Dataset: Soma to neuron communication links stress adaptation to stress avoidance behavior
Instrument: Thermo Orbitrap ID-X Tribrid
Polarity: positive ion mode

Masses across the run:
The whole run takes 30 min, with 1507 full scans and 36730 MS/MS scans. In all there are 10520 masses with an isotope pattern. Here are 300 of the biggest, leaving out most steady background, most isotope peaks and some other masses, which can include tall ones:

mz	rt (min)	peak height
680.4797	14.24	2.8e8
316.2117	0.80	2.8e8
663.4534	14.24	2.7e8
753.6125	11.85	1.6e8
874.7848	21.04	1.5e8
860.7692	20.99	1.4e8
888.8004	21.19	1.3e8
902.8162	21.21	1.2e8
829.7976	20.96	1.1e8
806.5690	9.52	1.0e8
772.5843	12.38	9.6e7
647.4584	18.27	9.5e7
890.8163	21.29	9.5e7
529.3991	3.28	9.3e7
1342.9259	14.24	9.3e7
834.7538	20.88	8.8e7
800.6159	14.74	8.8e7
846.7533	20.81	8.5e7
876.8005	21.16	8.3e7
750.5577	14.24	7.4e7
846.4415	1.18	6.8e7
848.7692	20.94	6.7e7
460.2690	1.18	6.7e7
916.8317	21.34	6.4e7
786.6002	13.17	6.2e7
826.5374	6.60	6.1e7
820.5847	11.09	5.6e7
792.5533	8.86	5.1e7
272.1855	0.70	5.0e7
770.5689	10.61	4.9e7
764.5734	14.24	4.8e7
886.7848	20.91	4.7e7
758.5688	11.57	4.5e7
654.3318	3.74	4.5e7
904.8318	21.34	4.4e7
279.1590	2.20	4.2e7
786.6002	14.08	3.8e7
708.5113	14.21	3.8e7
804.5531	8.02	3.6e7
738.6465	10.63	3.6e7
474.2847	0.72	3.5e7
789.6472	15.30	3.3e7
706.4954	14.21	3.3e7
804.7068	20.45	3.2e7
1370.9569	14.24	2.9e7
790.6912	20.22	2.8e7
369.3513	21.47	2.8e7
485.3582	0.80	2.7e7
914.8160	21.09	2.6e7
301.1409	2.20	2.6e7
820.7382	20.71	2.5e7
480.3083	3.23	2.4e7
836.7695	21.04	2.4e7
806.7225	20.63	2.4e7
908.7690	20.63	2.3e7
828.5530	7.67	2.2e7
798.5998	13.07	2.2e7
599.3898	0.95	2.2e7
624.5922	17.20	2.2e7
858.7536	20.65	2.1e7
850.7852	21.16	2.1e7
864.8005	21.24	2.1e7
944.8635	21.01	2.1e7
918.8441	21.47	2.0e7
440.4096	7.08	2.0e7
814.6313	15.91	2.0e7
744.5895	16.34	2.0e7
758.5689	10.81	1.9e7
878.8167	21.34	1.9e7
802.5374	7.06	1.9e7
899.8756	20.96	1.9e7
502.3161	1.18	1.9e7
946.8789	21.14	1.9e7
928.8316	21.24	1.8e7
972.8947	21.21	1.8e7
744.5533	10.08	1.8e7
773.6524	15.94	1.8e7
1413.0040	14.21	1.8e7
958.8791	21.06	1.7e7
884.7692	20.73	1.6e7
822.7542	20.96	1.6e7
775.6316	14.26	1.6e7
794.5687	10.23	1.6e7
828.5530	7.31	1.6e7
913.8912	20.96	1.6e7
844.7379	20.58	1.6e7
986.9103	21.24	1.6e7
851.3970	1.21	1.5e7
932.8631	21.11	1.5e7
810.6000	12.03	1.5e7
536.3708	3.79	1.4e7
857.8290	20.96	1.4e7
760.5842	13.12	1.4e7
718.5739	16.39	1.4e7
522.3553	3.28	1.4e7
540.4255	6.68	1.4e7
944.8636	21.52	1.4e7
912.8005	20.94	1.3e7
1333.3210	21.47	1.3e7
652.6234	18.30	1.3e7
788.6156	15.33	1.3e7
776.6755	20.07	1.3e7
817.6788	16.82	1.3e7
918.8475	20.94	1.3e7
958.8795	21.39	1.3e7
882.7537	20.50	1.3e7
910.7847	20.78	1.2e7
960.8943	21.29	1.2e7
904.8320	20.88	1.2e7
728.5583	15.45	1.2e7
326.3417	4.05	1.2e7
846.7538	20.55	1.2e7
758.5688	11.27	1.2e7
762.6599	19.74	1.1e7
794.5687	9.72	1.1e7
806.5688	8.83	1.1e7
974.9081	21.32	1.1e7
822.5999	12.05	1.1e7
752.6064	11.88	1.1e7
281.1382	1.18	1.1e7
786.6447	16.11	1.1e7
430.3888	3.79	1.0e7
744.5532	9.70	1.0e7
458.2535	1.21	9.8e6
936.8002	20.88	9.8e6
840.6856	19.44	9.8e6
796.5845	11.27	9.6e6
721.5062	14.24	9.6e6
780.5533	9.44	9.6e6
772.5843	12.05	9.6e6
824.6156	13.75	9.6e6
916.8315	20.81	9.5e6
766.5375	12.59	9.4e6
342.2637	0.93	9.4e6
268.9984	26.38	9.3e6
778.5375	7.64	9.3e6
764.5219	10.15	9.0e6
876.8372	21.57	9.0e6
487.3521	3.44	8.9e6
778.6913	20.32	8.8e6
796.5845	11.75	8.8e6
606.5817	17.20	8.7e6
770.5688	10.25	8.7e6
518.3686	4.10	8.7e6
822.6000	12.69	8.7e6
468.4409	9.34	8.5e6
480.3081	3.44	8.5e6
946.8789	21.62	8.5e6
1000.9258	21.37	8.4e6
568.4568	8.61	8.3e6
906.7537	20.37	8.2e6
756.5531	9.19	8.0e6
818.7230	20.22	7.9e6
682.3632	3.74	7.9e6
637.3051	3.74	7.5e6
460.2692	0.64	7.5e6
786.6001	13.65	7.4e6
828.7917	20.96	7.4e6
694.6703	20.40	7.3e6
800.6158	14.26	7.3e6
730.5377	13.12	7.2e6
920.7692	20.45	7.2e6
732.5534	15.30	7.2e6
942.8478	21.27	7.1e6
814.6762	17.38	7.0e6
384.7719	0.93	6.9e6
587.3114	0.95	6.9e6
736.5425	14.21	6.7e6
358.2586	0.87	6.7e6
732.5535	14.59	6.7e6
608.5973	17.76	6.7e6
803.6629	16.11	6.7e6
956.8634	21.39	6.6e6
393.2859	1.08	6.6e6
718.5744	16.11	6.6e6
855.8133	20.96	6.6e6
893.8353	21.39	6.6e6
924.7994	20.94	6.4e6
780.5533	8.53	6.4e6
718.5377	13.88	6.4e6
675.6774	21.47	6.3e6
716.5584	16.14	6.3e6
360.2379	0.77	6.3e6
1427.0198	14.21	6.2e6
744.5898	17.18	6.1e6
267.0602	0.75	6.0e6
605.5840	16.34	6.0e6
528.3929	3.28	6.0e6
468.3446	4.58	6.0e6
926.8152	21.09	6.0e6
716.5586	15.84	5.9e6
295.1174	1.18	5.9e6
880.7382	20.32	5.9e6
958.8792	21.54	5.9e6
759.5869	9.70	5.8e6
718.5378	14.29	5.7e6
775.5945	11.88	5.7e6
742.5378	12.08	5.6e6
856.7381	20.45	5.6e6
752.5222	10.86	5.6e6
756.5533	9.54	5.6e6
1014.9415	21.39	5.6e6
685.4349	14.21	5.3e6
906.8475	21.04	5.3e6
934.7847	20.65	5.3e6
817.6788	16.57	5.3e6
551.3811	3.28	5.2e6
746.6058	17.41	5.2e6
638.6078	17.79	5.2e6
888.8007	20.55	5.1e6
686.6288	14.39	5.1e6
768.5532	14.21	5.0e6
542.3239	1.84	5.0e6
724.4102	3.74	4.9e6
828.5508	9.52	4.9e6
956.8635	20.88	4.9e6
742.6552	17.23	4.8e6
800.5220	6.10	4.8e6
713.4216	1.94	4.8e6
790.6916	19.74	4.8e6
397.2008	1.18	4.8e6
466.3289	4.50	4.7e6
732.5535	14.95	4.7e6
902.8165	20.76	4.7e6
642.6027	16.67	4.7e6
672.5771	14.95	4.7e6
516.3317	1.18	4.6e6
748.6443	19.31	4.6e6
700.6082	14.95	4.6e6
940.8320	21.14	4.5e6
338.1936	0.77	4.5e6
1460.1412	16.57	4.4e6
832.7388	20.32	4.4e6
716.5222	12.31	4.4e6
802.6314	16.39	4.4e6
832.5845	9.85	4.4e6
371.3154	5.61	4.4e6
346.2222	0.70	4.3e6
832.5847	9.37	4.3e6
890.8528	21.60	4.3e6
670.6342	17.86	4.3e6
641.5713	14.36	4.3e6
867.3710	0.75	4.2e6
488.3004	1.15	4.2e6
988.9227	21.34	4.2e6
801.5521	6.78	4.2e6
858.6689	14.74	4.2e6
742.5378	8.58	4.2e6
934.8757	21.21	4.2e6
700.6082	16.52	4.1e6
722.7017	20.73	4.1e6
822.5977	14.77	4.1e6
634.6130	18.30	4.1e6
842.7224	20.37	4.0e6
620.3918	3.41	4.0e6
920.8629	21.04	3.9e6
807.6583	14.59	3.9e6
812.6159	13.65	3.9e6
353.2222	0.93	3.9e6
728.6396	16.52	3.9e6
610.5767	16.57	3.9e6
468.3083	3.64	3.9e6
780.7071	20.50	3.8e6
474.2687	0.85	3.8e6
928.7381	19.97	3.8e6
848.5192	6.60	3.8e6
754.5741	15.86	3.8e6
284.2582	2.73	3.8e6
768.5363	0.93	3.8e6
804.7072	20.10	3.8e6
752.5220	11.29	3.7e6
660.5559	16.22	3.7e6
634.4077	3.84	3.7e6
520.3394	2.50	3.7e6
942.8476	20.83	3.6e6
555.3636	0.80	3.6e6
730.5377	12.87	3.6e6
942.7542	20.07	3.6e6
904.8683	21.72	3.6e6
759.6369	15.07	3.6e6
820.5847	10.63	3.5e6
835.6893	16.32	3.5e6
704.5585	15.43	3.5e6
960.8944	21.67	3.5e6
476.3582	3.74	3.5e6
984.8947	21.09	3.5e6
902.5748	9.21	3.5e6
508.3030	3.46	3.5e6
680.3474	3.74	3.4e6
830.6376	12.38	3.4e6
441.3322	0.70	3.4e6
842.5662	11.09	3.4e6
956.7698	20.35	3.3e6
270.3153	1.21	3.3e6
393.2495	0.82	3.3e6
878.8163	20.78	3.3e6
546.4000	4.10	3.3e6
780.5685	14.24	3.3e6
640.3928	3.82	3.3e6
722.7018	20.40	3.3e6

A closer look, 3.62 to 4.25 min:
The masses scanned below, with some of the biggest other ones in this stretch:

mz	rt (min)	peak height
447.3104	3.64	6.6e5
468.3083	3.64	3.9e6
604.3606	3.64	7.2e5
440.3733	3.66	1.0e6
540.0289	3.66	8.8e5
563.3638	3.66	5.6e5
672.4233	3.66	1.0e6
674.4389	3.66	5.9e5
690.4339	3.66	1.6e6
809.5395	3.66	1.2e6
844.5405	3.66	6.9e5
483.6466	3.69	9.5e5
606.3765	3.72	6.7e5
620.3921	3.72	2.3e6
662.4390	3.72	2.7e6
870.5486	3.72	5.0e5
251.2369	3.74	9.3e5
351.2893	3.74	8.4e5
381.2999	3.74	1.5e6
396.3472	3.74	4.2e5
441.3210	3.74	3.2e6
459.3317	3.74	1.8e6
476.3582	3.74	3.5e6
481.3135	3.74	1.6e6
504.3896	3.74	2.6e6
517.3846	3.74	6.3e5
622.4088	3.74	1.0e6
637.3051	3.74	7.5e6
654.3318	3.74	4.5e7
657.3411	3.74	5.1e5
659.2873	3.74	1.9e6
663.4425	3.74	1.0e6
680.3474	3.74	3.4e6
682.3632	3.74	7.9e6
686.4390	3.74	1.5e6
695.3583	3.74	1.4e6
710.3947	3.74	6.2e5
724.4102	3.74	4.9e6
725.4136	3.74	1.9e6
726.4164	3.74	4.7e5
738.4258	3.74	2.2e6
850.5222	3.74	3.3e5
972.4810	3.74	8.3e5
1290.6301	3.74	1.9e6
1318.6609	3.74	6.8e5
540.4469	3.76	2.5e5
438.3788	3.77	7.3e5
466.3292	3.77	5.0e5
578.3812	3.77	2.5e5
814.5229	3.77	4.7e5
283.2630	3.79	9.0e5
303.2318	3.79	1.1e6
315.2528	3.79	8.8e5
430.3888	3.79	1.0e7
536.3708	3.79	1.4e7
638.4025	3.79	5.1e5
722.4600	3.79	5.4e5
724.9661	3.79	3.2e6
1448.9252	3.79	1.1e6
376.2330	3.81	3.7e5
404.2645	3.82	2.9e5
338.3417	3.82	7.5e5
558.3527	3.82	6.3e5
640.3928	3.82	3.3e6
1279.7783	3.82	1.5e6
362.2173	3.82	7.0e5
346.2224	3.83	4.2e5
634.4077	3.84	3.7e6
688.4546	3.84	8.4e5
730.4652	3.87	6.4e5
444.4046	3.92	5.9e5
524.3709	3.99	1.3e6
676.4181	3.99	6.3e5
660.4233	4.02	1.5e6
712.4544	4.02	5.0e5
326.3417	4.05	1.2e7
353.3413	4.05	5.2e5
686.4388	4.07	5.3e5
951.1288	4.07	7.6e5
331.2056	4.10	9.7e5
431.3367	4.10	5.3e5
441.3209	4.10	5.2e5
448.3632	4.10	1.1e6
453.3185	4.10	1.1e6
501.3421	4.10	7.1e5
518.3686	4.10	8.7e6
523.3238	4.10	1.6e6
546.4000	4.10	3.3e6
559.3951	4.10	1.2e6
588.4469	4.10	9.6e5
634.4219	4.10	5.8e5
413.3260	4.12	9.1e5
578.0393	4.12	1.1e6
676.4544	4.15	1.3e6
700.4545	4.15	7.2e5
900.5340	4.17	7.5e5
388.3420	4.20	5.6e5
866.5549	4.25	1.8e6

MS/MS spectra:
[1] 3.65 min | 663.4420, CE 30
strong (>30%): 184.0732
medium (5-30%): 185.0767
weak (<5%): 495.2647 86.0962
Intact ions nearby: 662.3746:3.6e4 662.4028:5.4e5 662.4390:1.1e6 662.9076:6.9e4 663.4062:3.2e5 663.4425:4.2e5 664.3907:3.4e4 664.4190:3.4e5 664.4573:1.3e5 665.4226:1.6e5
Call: A weak lead: PS O-28:2, C34H64NO9P, [M+H]+. The selected precursor is its M+1 isotope peak. Estimated probability 0.69.

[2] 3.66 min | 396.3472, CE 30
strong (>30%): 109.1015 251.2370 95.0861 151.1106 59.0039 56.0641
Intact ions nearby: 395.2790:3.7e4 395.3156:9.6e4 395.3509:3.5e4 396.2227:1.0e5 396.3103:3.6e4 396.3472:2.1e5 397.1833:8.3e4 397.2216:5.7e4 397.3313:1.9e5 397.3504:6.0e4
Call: Tentative composition C24H46NO3+. Estimated probability 0.75.
Fragment ions:
  95.0861: C7H11+
  109.1015: C8H13+
  151.1106: C10H15O+
  251.2370: C17H31O+

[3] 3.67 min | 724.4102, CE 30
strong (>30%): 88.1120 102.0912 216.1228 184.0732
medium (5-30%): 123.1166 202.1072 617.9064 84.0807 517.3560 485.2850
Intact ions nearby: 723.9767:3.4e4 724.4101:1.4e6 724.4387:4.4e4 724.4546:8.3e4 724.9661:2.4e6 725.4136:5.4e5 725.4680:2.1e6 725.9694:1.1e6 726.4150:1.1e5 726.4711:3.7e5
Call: Fragments with one fitting formula: 123.1166 C9H15+, 102.0912 C5H12NO+, 88.1120 C5H14N+, 84.0807 C5H10N+. Commonly read as 84.0807 (lysine or pipecolate immonium), though other structures fit. The spectrum may be mixed.

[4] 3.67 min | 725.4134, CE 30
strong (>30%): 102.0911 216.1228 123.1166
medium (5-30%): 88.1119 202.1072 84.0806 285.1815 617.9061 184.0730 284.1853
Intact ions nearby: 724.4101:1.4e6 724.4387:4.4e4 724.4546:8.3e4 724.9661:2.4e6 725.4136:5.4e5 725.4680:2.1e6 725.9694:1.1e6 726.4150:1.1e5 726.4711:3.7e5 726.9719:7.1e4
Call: Fragments with one fitting formula: 123.1166 C9H15+, 102.0911 C5H12NO+, 88.1119 C5H14N+, 84.0806 C5H10N+. Commonly read as 84.0806 (lysine or pipecolate immonium), though other structures fit. Candidate ion formulas, none certain: C42H58N2NaO7+, score 0.09. The spectrum may be mixed.

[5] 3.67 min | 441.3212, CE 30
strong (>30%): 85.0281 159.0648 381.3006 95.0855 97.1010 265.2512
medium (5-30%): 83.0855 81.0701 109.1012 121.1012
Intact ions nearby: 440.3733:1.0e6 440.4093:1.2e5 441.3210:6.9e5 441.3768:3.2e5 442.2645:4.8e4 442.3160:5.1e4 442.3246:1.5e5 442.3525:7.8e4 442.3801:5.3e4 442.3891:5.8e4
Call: Tentative composition C25H45O6+.
Fragment ions:
  81.0701: C6H9+
  83.0855: C6H11+
  85.0281: C4H5O2+
  95.0855: C7H11+
  97.1010: C7H13+
  109.1012: C8H13+
  121.1012: C9H13+
  159.0648: C7H11O4+
  265.2512: C18H33O+

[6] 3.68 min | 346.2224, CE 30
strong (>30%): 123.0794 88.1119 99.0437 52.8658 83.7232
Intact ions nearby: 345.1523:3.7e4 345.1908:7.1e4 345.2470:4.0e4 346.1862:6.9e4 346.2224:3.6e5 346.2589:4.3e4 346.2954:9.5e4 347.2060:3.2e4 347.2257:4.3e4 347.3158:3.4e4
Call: Tentative composition C17H32NO6+. A better scan would help confirm this. Estimated probability 0.71.
Fragment ions:
  88.1119: C5H14N+
  99.0437: C5H7O2+
  123.0794: C8H11O+

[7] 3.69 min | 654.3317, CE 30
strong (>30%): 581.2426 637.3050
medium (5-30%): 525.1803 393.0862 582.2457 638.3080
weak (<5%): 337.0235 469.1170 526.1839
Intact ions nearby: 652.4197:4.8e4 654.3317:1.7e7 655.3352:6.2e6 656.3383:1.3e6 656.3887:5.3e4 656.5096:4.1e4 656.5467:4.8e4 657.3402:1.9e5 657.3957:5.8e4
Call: Tentatively CC(C)(C)c1ccc(OP2(=O)OCC3(CO2)COP(=O)(Oc2ccc(C(C)(C)C)cc2C(C)(C)C)OC3)c(C(C)(C)C)c1 or a related isomer (C33H50O8P2, [M+NH4]+). A better scan would help confirm this. Estimated probability 0.51.
Chance of each structure for C33H50O8P2 [M+NH4]+:
  CC(C)(C)c1ccc(OP2(=O)OCC3(CO2)COP(=O)(Oc2ccc(C(C)(C)C)cc2C(C)(C)C)OC3)c(C(C)(C)C)c1 (0.36)
  CC(C)(C)c1cccc(C(C)(C)C)c1OP1(=O)OCC2(CO1)COP(=O)(Oc1c(C(C)(C)C)cccc1C(C)(C)C)OC2 (in silico) (0.05)
  not listed (0.59)
Fragment ions:
  337.0235: C11H15O8P2+
  393.0862: C15H23O8P2+
  525.1803: C25H35O8P2+
  581.2426: C29H43O8P2+ (loss of C4H11N)
  637.3050: C33H51O8P2+ (loss of NH3)

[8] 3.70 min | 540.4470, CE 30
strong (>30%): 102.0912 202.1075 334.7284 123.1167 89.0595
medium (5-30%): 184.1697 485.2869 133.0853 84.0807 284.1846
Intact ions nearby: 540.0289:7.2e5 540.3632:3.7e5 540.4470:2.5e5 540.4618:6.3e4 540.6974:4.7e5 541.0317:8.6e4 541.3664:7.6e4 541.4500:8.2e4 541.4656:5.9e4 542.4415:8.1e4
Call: Tentative composition C28H62NO8+. The call may need more than this one scan. Estimated probability 0.65. The spectrum may be mixed.
Fragment ions:
  123.1167: C9H15+
  184.1697: C11H22NO+
  202.1075: C9H16NO4+
  284.1846: C15H26NO4+

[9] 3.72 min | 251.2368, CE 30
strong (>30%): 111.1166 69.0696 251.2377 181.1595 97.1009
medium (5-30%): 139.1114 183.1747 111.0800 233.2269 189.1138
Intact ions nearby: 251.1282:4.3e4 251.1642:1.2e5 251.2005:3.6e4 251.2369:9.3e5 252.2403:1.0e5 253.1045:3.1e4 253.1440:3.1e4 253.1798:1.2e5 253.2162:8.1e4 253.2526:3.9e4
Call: Ion formula C17H31O+; adduct and structure open. Estimated probability 0.96.
Fragment ions:
  69.0696: C5H9+
  97.1009: C7H13+
  111.0800: C7H11O+
  111.1166: C8H15+
  139.1114: C9H15O+
  183.1747: C12H23O+ (loss of C5H8)
  233.2269: C17H29+ (loss of H2O)
  251.2377: C17H31O+ (precursor)

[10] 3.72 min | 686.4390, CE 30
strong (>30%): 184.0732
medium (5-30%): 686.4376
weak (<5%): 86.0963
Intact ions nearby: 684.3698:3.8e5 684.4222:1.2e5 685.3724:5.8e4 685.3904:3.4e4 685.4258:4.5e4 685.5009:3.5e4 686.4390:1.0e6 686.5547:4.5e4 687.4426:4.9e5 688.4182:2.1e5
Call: Likely the lipid PS O-30:4 (C36H64NO9P, [M+H]+). Estimated probability 0.85.
Fragment ions:
  184.0732: C5H15NO4P+
  686.4376: C36H65NO9P+ (precursor)

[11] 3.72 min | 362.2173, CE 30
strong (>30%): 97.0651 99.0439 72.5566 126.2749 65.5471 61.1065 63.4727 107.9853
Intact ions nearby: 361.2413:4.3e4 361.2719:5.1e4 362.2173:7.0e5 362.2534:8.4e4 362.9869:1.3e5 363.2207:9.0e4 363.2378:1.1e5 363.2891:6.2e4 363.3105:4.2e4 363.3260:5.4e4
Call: Tentative composition C17H32NO7+. A better scan would help confirm this. Some main peaks are unassigned, so the spectrum may be mixed.

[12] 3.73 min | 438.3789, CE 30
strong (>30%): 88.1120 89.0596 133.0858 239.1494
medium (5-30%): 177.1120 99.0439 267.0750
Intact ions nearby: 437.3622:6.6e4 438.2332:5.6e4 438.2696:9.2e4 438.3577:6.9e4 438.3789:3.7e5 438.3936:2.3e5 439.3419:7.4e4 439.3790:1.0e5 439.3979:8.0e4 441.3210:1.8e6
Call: Ion formula C23H52NO6+; adduct and structure open. Estimated probability 0.96. Likely class: Organooxygen compounds.
Fragment ions:
  99.0439: C5H7O2+
  239.1494: C10H23O6+

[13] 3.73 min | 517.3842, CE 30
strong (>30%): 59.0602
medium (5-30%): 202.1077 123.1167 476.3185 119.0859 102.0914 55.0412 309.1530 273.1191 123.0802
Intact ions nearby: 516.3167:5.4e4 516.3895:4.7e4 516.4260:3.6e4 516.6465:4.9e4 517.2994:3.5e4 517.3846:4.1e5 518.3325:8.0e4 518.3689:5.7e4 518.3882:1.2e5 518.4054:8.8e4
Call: Ion formula C27H53N2O7+; adduct and structure open. Another ion of the same compound would help confirm this. Estimated probability 0.91.
Fragment ions:
  59.0602: C2H7N2+
  102.0914: C5H12NO+
  119.0859: C9H11+
  123.0802: C8H11O+
  123.1167: C9H15+
  202.1077: C9H16NO4+

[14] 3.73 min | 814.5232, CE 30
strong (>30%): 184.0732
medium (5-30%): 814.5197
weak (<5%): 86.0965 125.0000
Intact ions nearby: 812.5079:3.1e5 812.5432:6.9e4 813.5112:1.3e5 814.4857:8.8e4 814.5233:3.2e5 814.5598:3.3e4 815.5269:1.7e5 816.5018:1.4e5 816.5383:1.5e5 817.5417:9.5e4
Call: Tentative composition C43H77NO11P+. Estimated probability 0.68.
Fragment ions:
  184.0732: C5H15NO4P+
  814.5197: C43H77NO11P+ (precursor)

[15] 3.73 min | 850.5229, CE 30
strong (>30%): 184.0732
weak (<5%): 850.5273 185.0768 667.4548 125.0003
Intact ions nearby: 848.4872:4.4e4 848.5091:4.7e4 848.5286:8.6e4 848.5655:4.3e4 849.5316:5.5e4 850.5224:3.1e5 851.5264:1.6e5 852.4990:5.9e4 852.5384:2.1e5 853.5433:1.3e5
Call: Tentative composition C46H77NO11P+. Estimated probability 0.82.
Fragment ions:
  184.0732: C5H15NO4P+
  850.5273: C46H77NO11P+ (precursor)

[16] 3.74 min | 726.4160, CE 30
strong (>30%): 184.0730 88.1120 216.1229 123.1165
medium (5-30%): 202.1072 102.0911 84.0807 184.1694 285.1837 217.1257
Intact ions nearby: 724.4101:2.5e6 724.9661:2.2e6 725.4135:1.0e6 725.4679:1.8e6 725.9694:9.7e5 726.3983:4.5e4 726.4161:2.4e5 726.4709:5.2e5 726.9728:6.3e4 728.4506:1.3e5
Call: Fragments with one fitting formula: 123.1165 C9H15+, 102.0911 C5H12NO+, 88.1120 C5H14N+, 84.0807 C5H10N+. Commonly read as 84.0807 (lysine or pipecolate immonium), though other structures fit. The spectrum may be mixed.

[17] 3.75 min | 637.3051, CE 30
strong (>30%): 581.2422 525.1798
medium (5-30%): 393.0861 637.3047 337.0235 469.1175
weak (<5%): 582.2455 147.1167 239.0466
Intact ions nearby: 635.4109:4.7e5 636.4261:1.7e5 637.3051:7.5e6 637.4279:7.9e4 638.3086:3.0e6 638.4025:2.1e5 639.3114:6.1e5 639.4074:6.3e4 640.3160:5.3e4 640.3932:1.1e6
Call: Elutes with scan 7, and together they fit one molecule, C33H50O8P2, as [M+NH4]+ there and [M+H]+ here. That would make the ion C33H51O8P2+.
Chance of each structure for C33H50O8P2 [M+H]+:
  CC(C)(C)c1ccc(OP2(=O)OCC3(CO2)COP(=O)(Oc2ccc(C(C)(C)C)cc2C(C)(C)C)OC3)c(C(C)(C)C)c1 (0.47)
  not listed (0.53)
Fragment ions:
  337.0235: C11H15O8P2+
  393.0861: C15H23O8P2+
  469.1175: C21H27O8P2+
  525.1798: C25H35O8P2+
  581.2422: C29H43O8P2+ (loss of C4H8)
  637.3047: C33H51O8P2+ (precursor)

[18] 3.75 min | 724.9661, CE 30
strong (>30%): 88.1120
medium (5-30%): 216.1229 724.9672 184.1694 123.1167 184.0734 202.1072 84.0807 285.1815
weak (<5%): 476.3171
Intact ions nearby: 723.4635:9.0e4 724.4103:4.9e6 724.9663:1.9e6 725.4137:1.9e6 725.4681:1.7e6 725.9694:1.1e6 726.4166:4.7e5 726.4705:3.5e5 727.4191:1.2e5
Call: Likely multiply charged ion. Another ion of the same compound would help confirm this. Estimated probability 0.90. The spectrum may be mixed.

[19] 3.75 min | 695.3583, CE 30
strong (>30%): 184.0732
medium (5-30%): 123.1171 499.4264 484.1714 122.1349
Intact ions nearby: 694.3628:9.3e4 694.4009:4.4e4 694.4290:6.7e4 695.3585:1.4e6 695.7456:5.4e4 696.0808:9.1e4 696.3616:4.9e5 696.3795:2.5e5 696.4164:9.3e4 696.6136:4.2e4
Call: Tentative composition C35H57N2O8P2+. Another ion of the same compound would help confirm this. Estimated probability 0.85.
Fragment ions:
  123.1171: C9H15+
  184.0732: C5H15NO4P+

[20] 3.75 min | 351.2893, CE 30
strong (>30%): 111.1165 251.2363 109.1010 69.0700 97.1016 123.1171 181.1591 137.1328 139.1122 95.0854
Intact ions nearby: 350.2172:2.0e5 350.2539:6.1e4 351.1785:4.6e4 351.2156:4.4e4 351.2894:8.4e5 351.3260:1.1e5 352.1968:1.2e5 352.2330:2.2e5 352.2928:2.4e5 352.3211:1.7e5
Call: Ion formula C22H39O3+; adduct and structure open. Estimated probability 1.00.
Fragment ions:
  69.0700: C5H9+
  95.0854: C7H11+
  97.1016: C7H13+
  109.1010: C8H13+
  111.1165: C8H15+
  123.1171: C9H15+
  137.1328: C10H17+
  139.1122: C9H15O+
  181.1591: C12H21O+
  251.2363: C17H31O+

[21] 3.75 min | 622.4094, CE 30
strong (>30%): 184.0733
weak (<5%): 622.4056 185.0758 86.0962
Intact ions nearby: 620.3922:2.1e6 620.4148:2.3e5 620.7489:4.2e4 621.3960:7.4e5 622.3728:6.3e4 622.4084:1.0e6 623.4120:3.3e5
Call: C31H61NO9P+; most likely C31H61NO9P as [M]+. No structure assigned. Estimated probability 0.93. Likely class: Glycerophospholipids.
Fragment ions:
  184.0733: C5H15NO4P+
  622.4056: C31H61NO9P+ (precursor)

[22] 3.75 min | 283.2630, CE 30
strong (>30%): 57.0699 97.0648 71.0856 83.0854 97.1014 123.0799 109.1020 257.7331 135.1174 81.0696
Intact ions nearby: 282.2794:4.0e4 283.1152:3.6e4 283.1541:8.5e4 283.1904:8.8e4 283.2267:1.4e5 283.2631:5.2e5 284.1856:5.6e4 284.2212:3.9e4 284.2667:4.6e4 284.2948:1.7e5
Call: Likely the lipid FA 18:1 (C18H34O2, [M+H]+). Estimated probability 0.88.
Fragment ions:
  57.0699: C4H9+
  71.0856: C5H11+
  81.0696: C6H9+
  83.0854: C6H11+
  97.0648: C6H9O+
  97.1014: C7H13+
  123.0799: C8H11O+
  135.1174: C10H15+

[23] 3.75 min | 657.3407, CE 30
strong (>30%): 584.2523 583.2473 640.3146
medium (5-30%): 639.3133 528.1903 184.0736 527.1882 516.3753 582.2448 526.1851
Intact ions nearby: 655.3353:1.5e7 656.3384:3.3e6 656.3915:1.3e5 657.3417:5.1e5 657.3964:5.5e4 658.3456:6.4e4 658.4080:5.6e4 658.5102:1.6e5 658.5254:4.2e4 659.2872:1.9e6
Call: Neutral losses: NH3 to 640.3146.

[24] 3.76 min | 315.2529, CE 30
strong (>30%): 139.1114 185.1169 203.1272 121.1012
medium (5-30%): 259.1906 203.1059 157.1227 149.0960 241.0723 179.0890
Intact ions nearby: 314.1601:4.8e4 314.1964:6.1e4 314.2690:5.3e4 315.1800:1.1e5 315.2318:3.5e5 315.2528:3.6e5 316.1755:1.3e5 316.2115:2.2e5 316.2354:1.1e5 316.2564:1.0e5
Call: Tentative: Dibutyl sebacate (C18H34O4, [M+H]+), CCCCOC(=O)CCCCCCCCC(=O)OCCCC, or a close isomer.
Fragment ions:
  121.1012: C9H13+
  139.1114: C9H15O+
  149.0960: C10H13O+
  157.1227: C9H17O2+
  185.1169: C10H17O3+
  203.1272: C10H19O4+
  259.1906: C14H27O4+ (loss of C4H8)

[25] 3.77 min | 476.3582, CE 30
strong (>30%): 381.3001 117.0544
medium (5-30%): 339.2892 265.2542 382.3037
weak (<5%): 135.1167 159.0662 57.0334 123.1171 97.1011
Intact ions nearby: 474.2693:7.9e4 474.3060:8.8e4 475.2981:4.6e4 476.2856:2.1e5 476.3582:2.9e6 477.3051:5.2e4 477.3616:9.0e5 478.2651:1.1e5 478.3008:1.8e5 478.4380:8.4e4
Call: C25H50NO7+; most likely C25H46O7 as [M+NH4]+. No structure assigned. Estimated probability 0.99.
Chance of each structure for C25H46O7 [M+NH4]+:
  CCCCCCCCCCCCCCCC(CC(=O)OC(CO)COC(C)=O)OC(C)=O (0.09)
  not listed (0.91)
Fragment ions:
  117.0544: C5H9O3+
  339.2892: C21H39O3+
  381.3001: C23H41O4+

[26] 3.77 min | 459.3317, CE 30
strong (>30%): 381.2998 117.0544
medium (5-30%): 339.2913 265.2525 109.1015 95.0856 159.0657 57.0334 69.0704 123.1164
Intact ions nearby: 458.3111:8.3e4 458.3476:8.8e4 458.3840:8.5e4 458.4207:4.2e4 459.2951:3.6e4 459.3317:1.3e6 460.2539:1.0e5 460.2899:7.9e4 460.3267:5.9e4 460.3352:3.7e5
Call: Comes out with scan 25, and the two masses fit one molecule, C25H46O7, as [M+NH4]+ there and [M+H]+ here. The ion is then C25H47O7+.
Chance of each structure for C25H46O7 [M+H]+:
  CCCCCCCCCCCCCCCC(CC(=O)OC(CO)COC(C)=O)OC(C)=O (0.09)
  not listed (0.91)
Fragment ions:
  57.0334: C3H5O+
  69.0704: C5H9+
  95.0856: C7H11+
  109.1015: C8H13+
  117.0544: C5H9O3+
  123.1164: C9H15+
  159.0657: C7H11O4+
  265.2525: C18H33O+
  381.2998: C23H41O4+ (loss of C2H6O3)

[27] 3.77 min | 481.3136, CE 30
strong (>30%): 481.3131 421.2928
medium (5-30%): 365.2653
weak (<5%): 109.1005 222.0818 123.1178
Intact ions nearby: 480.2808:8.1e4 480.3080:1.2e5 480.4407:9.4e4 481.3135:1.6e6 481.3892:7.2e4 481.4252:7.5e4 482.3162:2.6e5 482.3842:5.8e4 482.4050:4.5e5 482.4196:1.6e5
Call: Appears at about the same time as scan 25, and the two masses fit one molecule, C25H46O7, as [M+NH4]+ there and [M+Na]+ here. So this ion is probably C25H46NaO7+.
Fragment ions:
  109.1005: C8H13+
  365.2653: C20H38NaO4+
  421.2928: C23H42NaO5+ (loss of C2H4O2)
  481.3131: C25H46NaO7+ (precursor)

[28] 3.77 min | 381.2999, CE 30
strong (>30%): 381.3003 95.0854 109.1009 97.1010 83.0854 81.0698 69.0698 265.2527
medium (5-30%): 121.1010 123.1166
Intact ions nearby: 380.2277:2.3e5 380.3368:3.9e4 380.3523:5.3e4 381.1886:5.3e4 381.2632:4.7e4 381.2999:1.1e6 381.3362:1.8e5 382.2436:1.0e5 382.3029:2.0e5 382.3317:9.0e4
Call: Comes out with scan 25, whose fragments include this mass, so it may be a piece broken off in the ion source. From this scan alone: Ion formula C23H41O4+; adduct and structure open. Estimated probability 1.00. Likely class: Glycerolipids.
Fragment ions:
  69.0698: C5H9+
  81.0698: C6H9+
  83.0854: C6H11+
  95.0854: C7H11+
  97.1010: C7H13+
  109.1009: C8H13+
  121.1010: C9H13+
  123.1166: C9H15+
  265.2527: C18H33O+
  381.3003: C23H41O4+ (precursor)

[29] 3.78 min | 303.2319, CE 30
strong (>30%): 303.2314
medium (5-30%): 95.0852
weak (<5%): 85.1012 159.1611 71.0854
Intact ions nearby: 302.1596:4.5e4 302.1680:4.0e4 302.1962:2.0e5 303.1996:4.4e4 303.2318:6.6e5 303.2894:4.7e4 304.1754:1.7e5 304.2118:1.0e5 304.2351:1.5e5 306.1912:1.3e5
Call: Ion formula C20H31O2+; adduct and structure open. Estimated probability 0.99.
Fragment ions:
  71.0854: C5H11+
  85.1012: C6H13+
  95.0852: C7H11+
  303.2314: C20H31O2+ (precursor)

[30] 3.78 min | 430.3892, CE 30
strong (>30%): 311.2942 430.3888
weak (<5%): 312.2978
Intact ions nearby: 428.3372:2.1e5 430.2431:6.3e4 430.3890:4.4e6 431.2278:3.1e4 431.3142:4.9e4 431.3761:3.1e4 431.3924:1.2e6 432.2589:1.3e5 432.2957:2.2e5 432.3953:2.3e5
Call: Tentative composition C25H52NO4+. Estimated probability 0.89.
Chance of each structure for C25H52NO4 [M]+:
  bis(2-hydroxyethyl)-methyl-(2-octadecanoyloxyethyl)azanium, CCCCCCCCCCCCCCCCCC(=O)OCC[N+](C)(CCO)CCO (0.21)
  not listed (0.79)
Fragment ions:
  311.2942: C20H39O2+
  430.3888: C25H52NO4+ (precursor)

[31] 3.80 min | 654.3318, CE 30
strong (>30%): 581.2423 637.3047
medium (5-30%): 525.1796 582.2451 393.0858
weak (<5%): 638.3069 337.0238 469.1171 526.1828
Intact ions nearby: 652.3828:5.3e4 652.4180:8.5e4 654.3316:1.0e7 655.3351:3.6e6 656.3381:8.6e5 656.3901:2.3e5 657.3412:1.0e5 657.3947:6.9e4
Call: Tentatively CC(C)(C)c1ccc(OP2(=O)OCC3(CO2)COP(=O)(Oc2ccc(C(C)(C)C)cc2C(C)(C)C)OC3)c(C(C)(C)C)c1 or a related isomer (C33H50O8P2, [M+NH4]+). A better scan would help confirm this. Estimated probability 0.51.
Chance of each structure for C33H50O8P2 [M+NH4]+:
  CC(C)(C)c1ccc(OP2(=O)OCC3(CO2)COP(=O)(Oc2ccc(C(C)(C)C)cc2C(C)(C)C)OC3)c(C(C)(C)C)c1 (0.36)
  CC(C)(C)c1cccc(C(C)(C)C)c1OP1(=O)OCC2(CO1)COP(=O)(Oc1c(C(C)(C)C)cccc1C(C)(C)C)OC2 (in silico) (0.05)
  not listed (0.59)
Fragment ions:
  393.0858: C15H23O8P2+
  525.1796: C25H35O8P2+
  581.2423: C29H43O8P2+ (loss of C4H11N)
  637.3047: C33H51O8P2+ (loss of NH3)

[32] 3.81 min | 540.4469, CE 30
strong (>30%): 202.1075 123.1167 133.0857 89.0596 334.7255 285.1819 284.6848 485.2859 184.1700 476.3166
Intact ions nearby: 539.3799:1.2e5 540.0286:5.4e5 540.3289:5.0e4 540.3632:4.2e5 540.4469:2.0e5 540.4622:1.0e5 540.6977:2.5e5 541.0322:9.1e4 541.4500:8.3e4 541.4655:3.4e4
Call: Ion formula C28H62NO8+; adduct and structure open. A better scan would help confirm this. Estimated probability 0.97. The spectrum may be mixed.
Fragment ions:
  123.1167: C9H15+
  184.1700: C11H22NO+
  202.1075: C9H16NO4+

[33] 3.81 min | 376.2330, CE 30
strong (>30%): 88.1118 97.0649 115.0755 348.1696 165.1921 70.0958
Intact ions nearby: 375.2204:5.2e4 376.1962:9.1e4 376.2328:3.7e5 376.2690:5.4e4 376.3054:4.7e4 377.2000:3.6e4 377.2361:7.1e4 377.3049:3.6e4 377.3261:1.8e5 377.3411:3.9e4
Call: Tentative composition C18H34NO7+. A better scan would help confirm this. Estimated probability 0.70.
Fragment ions:
  88.1118: C5H14N+
  97.0649: C6H9O+
  115.0755: C6H11O2+

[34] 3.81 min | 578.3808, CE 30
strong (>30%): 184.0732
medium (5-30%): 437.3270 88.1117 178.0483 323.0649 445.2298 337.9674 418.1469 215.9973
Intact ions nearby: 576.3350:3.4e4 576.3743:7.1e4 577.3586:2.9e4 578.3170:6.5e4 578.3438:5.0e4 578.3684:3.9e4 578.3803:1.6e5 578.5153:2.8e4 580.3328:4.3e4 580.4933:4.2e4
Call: Tentative composition C29H57NO8P+. Estimated probability 0.59. The spectrum may be mixed.
Fragment ions:
  88.1117: C5H14N+
  184.0732: C5H15NO4P+

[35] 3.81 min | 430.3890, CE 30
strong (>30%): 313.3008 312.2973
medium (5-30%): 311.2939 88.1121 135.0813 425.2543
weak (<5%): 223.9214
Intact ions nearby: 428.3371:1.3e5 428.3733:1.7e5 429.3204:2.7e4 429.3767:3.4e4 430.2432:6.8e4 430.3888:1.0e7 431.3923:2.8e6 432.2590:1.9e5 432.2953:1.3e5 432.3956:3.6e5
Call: Tentative composition C25H52NO4+. A better scan would help confirm this. Some main peaks are unassigned, so the spectrum may be mixed.

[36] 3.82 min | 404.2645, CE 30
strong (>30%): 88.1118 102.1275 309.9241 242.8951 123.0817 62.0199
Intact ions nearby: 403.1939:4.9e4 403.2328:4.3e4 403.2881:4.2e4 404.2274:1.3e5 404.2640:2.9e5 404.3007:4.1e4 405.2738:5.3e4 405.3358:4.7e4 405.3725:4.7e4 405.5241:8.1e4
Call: Tentative composition C20H38NO7+. A better scan would help confirm this.

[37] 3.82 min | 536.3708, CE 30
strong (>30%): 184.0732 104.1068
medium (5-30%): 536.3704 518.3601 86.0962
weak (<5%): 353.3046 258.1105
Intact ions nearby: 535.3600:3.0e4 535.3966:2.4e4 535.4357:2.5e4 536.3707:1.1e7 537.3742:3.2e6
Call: LPC 19:1, C27H54NO7P, [M+H]+; lysophosphatidylcholine by its class-specific fragments. The chain is known only by its carbons and double bonds.
Fragment ions:
  86.0962: C5H12N+
  104.1068: C5H14NO+
  184.0732: C5H15NO4P+
  518.3601: C27H53NO6P+ (loss of H2O)
  536.3704: C27H55NO7P+ (precursor)

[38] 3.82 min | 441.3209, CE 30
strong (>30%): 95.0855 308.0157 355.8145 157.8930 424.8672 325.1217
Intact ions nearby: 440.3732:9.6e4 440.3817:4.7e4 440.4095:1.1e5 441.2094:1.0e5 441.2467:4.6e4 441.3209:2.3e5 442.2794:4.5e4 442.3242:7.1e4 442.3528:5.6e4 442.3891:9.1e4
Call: Ion formula C25H45O6+; adduct and structure open. Another ion of the same compound would help confirm this. Some main peaks are unassigned, so the spectrum may be mixed.

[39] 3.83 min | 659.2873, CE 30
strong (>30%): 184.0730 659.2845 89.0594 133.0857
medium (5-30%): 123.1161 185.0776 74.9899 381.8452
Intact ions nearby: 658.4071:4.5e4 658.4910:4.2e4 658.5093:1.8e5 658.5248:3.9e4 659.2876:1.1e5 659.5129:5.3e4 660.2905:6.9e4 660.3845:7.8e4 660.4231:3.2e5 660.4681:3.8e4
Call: Elutes with scan 7, and together they fit one molecule, C33H50O8P2, as [M+NH4]+ there and [M+Na]+ here. Going by this scan only: Fragments with one fitting formula: 133.0857 C6H13O3+, 123.1161 C9H15+, 89.0594 C4H9O2+. Commonly read as 133.0857 (polyethylene glycol unit), 89.0594 (polyethylene glycol unit), though other structures fit. The spectrum may be mixed.

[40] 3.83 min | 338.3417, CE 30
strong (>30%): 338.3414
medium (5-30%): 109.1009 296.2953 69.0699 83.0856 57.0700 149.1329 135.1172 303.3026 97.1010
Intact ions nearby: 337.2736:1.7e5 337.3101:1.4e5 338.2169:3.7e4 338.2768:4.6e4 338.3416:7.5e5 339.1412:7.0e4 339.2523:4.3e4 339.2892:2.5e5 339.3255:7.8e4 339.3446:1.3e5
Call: Ion formula C22H44NO+; adduct and structure open. Estimated probability 1.00.
Fragment ions:
  57.0700: C4H9+
  69.0699: C5H9+
  83.0856: C6H11+
  97.1010: C7H13+
  109.1009: C8H13+
  135.1172: C10H15+
  149.1329: C11H17+
  338.3414: C22H44NO+ (precursor)

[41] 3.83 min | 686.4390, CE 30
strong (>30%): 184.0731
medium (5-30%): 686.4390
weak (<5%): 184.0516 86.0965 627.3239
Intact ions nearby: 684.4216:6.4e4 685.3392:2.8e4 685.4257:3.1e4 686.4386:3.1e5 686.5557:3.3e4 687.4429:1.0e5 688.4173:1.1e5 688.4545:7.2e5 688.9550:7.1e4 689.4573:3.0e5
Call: A weak lead: PS 30:2, C36H66NO10P, [M+H-H2O]+. Estimated probability 0.65.
Fragment ions:
  184.0731: C5H15NO4P+
  686.4390: C36H65NO9P+ (precursor)

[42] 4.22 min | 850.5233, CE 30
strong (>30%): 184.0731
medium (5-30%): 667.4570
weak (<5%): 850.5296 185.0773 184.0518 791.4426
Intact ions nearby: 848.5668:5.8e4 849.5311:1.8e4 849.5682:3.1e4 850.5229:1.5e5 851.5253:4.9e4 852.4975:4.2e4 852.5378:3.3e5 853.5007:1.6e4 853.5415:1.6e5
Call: Tentative composition C46H77NO11P+. Estimated probability 0.82.
Fragment ions:
  184.0731: C5H15NO4P+
  667.4570: C41H63O7+
  850.5296: C46H77NO11P+ (precursor)

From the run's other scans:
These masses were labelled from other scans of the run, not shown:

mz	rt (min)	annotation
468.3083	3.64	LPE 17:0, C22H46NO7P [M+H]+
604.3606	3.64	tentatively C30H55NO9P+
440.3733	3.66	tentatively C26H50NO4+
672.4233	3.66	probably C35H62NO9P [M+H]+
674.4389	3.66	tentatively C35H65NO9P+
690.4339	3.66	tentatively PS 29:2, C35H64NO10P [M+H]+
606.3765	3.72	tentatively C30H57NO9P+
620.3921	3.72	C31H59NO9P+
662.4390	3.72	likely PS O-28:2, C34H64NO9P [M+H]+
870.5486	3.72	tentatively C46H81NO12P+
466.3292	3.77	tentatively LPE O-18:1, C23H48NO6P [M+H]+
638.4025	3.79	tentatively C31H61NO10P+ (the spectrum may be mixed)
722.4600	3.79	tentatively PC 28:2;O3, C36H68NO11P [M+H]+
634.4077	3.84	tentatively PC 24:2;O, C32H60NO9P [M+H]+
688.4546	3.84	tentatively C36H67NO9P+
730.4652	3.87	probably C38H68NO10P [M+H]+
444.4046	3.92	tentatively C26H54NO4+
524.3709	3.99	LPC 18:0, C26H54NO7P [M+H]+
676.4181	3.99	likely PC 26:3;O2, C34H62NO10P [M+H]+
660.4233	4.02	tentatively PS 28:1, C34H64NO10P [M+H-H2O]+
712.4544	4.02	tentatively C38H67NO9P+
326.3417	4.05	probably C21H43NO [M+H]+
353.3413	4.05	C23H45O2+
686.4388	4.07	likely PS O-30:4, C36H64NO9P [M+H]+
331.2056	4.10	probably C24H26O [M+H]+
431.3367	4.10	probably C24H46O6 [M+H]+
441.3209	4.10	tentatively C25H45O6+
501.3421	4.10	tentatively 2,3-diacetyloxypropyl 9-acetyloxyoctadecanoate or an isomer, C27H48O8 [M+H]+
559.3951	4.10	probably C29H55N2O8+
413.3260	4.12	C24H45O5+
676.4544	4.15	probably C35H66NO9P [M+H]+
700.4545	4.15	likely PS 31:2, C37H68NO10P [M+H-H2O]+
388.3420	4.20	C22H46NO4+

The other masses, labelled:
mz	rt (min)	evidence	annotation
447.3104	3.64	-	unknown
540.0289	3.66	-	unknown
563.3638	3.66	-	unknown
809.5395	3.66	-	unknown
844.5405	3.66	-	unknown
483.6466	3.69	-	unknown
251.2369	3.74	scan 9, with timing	C17H31O+, probably an in-source fragment of the molecule that gives 351.2893 (C22H39O3+)
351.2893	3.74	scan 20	C22H39O3+
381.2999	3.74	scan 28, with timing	C23H41O4+, probably an in-source fragment of the molecule that gives 476.3582 (C25H46O7)
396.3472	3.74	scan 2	tentatively C24H46NO3+
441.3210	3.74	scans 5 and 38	tentatively C25H45O6+
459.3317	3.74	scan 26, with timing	probably [M+H]+ of the molecule that gives 476.3582 (C25H46O7)
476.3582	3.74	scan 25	probably C25H46O7 [M+NH4]+
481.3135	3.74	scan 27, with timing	probably [M+Na]+ of the molecule that gives 476.3582 (C25H46O7)
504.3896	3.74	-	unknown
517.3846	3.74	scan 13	probably C27H53N2O7+
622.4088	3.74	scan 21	probably C31H61NO9P [M]+
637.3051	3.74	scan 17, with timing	probably [M+H]+ of the molecule that gives 654.3318 (C33H50O8P2), usually a lab contaminant
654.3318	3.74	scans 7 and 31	tentatively CC(C)(C)c1ccc(OP2(=O)OCC3(CO2)COP(=O)(Oc2ccc(C(C)(C)C)cc2C(C)(C)C)OC3)c(C(C)(C)C)c1 or an isomer, C33H50O8P2 [M+NH4]+, usually a lab contaminant
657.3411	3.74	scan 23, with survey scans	probably an isotope peak of 654.3318
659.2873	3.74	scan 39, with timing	probably [M+Na]+ of the molecule that gives 654.3318 (C33H50O8P2), usually a lab contaminant
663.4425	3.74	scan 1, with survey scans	probably an isotope peak of 662.4390
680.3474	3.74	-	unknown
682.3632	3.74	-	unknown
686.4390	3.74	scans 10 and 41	likely PS O-30:4, C36H64NO9P [M+H]+
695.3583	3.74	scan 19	tentatively C35H57N2O8P2+
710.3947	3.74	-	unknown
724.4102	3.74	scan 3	unknown
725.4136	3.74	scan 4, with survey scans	probably an isotope peak of 724.4102
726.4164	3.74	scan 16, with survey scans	probably an isotope peak of 724.4102
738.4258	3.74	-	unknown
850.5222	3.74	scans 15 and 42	tentatively C46H77NO11P+
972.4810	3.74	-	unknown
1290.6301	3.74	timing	probably [2M+NH4]+ of the molecule that gives 654.3318 (C33H50O8P2), usually a lab contaminant
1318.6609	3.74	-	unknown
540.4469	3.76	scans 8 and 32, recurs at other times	tentatively C28H62NO8+ (the spectrum may be mixed) (perhaps background, or a peak's tail)
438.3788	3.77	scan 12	C23H52NO6+
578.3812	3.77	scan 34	tentatively C29H57NO8P+ (the spectrum may be mixed)
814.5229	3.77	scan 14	tentatively C43H77NO11P+
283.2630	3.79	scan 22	likely FA 18:1, C18H34O2 [M+H]+
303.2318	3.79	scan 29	C20H31O2+
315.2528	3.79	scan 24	tentatively Dibutyl sebacate or an isomer, C18H34O4 [M+H]+, usually a lab contaminant
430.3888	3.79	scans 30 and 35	tentatively C25H52NO4+
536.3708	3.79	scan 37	LPC 19:1, C27H54NO7P [M+H]+
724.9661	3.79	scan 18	probably a multiply charged ion
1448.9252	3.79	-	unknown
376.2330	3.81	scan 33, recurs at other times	tentatively C18H34NO7+ (perhaps background, or a peak's tail)
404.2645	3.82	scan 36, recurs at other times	tentatively C20H38NO7+ (perhaps background, or a peak's tail)
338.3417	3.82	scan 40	C22H44NO+
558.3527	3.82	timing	probably [M+Na]+ of the molecule that gives 536.3708 (LPC 19:1)
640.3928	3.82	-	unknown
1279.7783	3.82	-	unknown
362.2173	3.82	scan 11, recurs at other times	tentatively C17H32NO7+ (the spectrum may be mixed) (perhaps background, or a peak's tail)
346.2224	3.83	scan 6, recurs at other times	tentatively C17H32NO6+ (perhaps background, or a peak's tail)
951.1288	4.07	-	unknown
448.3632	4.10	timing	probably [M+NH4]+ of the molecule that gives 431.3367 (C24H46O6)
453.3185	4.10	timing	probably [M+Na]+ of the molecule that gives 431.3367 (C24H46O6)
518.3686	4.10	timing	probably [M+NH4]+ of the molecule that gives 501.3421 (C27H48O8)
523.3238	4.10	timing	probably [M+Na]+ of the molecule that gives 501.3421 (C27H48O8)
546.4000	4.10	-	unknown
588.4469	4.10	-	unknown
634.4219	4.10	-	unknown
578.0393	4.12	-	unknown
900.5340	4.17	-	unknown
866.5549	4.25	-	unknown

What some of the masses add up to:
- At 3.74 min, 4 masses probably come from one molecule, tentatively CC(C)(C)c1ccc(OP2(=O)OCC3(CO2)COP(=O)(Oc2ccc(C(C)(C)C)cc2C(C)(C)C)OC3)c(C(C)(C)C)c1 or an isomer (C33H50O8P2), usually a lab contaminant: 654.3318 [M+NH4]+, 637.3051 [M+H]+, 659.2873 [M+Na]+ and 1290.6301 [2M+NH4]+.
- At 3.74 min, 4 masses probably come from one molecule, C25H46O7: 476.3582 [M+NH4]+, 459.3317 [M+H]+, 481.3135 [M+Na]+ and 381.2999 fragment.
- At 3.79 min, 2 masses probably come from one molecule, LPC 19:1 (C27H54NO7P): 536.3708 [M+H]+ and 558.3527 [M+Na]+.
- At 4.10 min, 3 masses probably come from one molecule, tentatively 2,3-diacetyloxypropyl 9-acetyloxyoctadecanoate or an isomer (C27H48O8): 501.3421 [M+H]+, 523.3238 [M+Na]+ and 518.3686 [M+NH4]+.
- At 4.10 min, 3 masses probably come from one molecule, C24H46O6: 431.3367 [M+H]+, 453.3185 [M+Na]+ and 448.3632 [M+NH4]+.